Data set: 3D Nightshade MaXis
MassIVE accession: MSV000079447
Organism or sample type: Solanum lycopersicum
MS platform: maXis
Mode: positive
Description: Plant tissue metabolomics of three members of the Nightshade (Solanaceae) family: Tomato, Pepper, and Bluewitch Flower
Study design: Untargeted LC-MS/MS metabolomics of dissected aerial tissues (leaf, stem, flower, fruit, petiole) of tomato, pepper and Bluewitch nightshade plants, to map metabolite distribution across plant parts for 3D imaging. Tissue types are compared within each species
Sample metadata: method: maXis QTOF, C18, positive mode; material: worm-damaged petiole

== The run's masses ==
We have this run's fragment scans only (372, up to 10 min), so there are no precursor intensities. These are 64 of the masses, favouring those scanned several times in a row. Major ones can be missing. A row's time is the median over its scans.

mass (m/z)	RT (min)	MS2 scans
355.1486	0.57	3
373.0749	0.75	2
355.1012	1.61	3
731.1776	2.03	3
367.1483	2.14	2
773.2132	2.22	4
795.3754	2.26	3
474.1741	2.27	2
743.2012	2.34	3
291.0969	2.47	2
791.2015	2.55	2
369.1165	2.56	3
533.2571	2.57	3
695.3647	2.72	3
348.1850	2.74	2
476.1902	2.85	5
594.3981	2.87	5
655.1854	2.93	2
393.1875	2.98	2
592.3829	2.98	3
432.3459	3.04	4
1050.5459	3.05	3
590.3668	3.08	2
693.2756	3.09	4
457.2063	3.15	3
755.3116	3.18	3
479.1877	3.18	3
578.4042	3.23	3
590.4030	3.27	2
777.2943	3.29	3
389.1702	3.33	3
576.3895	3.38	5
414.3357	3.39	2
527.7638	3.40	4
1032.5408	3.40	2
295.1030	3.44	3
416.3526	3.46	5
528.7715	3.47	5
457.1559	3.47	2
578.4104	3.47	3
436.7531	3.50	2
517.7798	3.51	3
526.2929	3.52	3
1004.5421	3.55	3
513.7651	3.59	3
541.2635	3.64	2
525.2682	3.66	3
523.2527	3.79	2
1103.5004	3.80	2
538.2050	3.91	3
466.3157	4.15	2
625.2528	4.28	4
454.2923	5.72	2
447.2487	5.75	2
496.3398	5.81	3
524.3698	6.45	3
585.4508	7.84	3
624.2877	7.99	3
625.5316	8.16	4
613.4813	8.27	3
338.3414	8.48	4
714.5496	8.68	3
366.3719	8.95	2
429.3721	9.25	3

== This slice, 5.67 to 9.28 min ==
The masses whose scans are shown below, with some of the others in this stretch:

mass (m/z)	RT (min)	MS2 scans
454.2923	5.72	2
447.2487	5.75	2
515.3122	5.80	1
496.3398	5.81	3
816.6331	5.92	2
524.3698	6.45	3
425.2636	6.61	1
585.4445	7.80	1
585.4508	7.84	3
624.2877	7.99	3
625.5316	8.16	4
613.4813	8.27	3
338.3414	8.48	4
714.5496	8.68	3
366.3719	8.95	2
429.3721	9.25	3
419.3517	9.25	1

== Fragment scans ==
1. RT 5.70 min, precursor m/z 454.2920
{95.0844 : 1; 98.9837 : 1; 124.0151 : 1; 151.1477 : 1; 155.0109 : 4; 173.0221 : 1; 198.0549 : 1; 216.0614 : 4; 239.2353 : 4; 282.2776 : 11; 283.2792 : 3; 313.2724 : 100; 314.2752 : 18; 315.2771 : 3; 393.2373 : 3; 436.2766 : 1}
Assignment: Level 3: LPE 16:0 | C21H44NO7P | [M+H]+.
Assigned peaks:
239.2353 C16H31O+
282.2776 C18H36NO+
313.2724 C19H37O3+

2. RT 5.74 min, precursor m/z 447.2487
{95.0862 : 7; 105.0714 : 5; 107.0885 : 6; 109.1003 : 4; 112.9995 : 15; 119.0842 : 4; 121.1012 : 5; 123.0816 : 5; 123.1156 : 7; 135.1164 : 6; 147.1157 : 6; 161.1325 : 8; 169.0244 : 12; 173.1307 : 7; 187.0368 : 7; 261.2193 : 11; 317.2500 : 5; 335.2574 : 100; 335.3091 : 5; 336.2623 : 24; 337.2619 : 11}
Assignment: Likely formula C22H39O7P ([M+H]+, ion C22H40O7P+). Likely class: Glycerophospholipids.
Structure candidates for C22H39O7P [M+H]+, most likely first:
CCC=CCC=CCC=CCCCCCCCC(=O)OCC(O)COP(=O)(O)OC (in silico) 0.20
CCC=CCC=CCC=CCCCCCCCC(=O)OC(CO)COP(=O)(O)OC (in silico) 0.03
other 0.77
Assigned peaks:
95.0862 C7H11+
109.1003 C8H13+
112.9995 CH6O4P+
121.1012 C9H13+
123.1156 C9H15+
135.1164 C10H15+
147.1157 C11H15+
161.1325 C12H17+
187.0368 C4H12O6P+
261.2193 C18H29O+
335.2574 C21H35O3+

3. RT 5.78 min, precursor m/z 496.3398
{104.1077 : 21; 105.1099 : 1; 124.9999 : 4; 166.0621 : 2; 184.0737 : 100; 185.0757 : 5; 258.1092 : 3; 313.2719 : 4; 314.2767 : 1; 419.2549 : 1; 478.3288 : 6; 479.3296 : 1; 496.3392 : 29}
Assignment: lysophosphatidylcholine; LPC 16:0; C24H50NO7P; [M+H]+.
Assigned peaks:
104.1077 C5H14NO+
184.0737 C5H15NO4P+
313.2719 C19H37O3+
478.3288 C24H49NO6P+ loss of H2O
496.3392 precursor

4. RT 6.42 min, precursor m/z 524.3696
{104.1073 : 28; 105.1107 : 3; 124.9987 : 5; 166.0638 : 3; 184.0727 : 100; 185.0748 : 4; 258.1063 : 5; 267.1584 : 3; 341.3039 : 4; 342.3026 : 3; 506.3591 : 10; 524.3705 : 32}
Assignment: [M+H]+ of LPC 18:0, C26H54NO7P (rule-based lipid annotation).
Assigned peaks:
104.1073 C5H14NO+
124.9987 C2H6O4P+
184.0727 C5H15NO4P+
506.3591 C26H53NO6P+ loss of H2O
524.3705 precursor

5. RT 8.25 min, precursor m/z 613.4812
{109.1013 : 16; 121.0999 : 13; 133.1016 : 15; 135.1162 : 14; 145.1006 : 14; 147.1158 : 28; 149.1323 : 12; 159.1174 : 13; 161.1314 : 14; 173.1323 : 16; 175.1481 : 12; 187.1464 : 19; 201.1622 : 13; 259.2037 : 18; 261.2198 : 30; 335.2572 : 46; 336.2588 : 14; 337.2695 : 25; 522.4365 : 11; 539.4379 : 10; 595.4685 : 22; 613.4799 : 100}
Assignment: Likely formula C39H64O5 ([M+H]+, ion C39H65O5+). Likely class: Glycerolipids.
Assigned peaks:
109.1013 C8H13+
121.0999 C9H13+
133.1016 C10H13+
135.1162 C10H15+
145.1006 C11H13+
147.1158 C11H15+
149.1323 C11H17+
159.1174 C12H15+
161.1314 C12H17+
173.1323 C13H17+
175.1481 C13H19+
201.1622 C15H21+
259.2037 C18H27O+
261.2198 C18H29O+
335.2572 C21H35O3+
595.4685 C39H63O4+ loss of H2O
613.4799 precursor

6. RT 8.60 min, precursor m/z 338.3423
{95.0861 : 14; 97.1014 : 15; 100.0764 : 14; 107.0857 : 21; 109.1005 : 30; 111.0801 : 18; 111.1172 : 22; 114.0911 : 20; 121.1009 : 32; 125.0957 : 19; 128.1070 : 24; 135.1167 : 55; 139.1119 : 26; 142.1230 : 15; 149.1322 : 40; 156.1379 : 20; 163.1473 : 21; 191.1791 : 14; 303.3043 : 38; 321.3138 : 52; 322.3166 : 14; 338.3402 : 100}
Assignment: [M+H]+ of FA 22:1 amide, C22H43NO; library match, given at the level the spectrum supports. Compound class: fatty acid amide.
Assigned peaks:
95.0861 C7H11+
97.1014 C7H13+
100.0764 C5H10NO+
107.0857 C8H11+
109.1005 C8H13+
111.1172 C8H15+
114.0911 C6H12NO+
121.1009 C9H13+
125.0957 C8H13O+
128.1070 C7H14NO+
135.1167 C10H15+
139.1119 C9H15O+
142.1230 C8H16NO+
149.1322 C11H17+
156.1379 C9H18NO+
163.1473 C12H19+
303.3043 C22H39+ loss of H2O + NH3
321.3138 C22H41O+ loss of NH3
338.3402 precursor

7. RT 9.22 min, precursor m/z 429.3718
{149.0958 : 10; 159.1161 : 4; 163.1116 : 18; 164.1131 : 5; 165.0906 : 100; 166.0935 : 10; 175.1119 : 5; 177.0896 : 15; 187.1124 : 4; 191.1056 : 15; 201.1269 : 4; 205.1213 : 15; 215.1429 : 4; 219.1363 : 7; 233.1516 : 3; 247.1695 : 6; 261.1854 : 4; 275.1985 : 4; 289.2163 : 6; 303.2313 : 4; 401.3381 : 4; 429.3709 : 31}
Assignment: The ion is C29H49O2+. Likely class: Prenol lipids.
Assigned peaks:
149.0958 C10H13O+
163.1116 C11H15O+
165.0906 C10H13O2+
175.1119 C12H15O+
177.0896 C11H13O2+
191.1056 C12H15O2+
201.1269 C14H17O+
205.1213 C13H17O2+
215.1429 C15H19O+
219.1363 C14H19O2+
247.1695 C16H23O2+
275.1985 C18H27O2+
289.2163 C19H29O2+
429.3709 precursor

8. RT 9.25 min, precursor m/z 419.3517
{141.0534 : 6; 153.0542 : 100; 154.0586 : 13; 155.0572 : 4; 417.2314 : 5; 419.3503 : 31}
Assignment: Likely formula C27H46O3 ([M+H]+, ion C27H47O3+).
Structure candidates for C27H46O3 [M+H]+, most likely first:
CCCCCCCCCCCCCCCCCCCCC1=CC(=O)C=C(OC)C1=O (in silico) 0.08
COc1c(O)cc(O)cc1CCC(C)CCCC(C)CCCC(C)CCC=C(C)C 0.04
other 0.88
Assigned peaks:
141.0534 C7H9O3+
153.0542 C8H9O3+
419.3503 precursor

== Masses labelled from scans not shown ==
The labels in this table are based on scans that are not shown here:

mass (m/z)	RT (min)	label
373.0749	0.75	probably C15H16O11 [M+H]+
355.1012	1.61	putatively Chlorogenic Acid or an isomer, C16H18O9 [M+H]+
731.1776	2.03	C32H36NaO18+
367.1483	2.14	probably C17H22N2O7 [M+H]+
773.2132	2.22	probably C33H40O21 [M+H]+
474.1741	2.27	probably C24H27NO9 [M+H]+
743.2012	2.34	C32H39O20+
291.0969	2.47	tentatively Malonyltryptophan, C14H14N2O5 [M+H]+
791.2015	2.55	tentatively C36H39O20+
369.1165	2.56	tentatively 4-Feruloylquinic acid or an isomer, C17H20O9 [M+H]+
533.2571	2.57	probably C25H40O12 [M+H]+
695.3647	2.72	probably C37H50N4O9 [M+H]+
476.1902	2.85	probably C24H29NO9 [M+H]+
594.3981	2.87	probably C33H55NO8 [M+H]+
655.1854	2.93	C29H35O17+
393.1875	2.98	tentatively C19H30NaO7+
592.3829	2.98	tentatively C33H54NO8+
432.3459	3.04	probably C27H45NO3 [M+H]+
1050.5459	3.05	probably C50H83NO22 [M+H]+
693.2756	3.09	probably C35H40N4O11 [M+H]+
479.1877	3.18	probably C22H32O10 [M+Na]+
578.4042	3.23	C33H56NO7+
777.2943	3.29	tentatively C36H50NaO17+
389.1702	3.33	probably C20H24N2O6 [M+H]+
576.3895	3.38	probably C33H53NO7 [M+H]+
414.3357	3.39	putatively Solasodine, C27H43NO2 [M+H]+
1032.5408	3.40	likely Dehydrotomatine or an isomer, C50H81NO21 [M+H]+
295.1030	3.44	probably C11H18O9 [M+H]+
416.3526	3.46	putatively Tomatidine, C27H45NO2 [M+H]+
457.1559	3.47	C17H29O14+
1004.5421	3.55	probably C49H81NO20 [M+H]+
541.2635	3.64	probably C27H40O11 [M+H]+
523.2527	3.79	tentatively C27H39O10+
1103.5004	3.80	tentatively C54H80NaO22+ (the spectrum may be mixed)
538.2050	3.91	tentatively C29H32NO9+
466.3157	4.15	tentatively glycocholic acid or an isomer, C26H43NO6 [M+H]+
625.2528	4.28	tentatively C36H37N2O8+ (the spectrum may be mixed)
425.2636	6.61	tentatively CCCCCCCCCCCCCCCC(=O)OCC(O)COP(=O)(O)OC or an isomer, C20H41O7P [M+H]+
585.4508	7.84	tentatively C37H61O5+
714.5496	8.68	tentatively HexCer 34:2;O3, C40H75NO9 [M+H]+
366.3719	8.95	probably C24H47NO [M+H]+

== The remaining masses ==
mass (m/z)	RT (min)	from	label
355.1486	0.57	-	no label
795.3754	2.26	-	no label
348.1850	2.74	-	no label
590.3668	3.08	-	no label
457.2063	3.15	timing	probably [M+H]+ of the molecule that gives 479.1877 (C22H32O10)
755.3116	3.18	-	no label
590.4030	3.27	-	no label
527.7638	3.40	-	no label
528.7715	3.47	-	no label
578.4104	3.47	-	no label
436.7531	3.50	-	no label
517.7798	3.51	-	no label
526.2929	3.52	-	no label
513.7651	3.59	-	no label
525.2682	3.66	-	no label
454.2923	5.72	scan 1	LPE 16:0, C21H44NO7P [M+H]+
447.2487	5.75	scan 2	probably C22H39O7P [M+H]+
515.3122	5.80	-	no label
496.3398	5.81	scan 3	LPC 16:0, C24H50NO7P [M+H]+
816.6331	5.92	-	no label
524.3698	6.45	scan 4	LPC 18:0, C26H54NO7P [M+H]+
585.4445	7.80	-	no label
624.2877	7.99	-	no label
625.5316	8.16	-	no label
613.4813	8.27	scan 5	probably C39H64O5 [M+H]+
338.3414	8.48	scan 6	putatively FA 22:1 amide, C22H43NO [M+H]+, usually a lab contaminant
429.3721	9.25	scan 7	C29H49O2+
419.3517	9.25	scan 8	probably C27H46O3 [M+H]+

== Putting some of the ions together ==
- At 3.18 min, 2 masses probably come from one molecule, C22H32O10: 479.1877 [M+Na]+ and 457.2063 [M+H]+.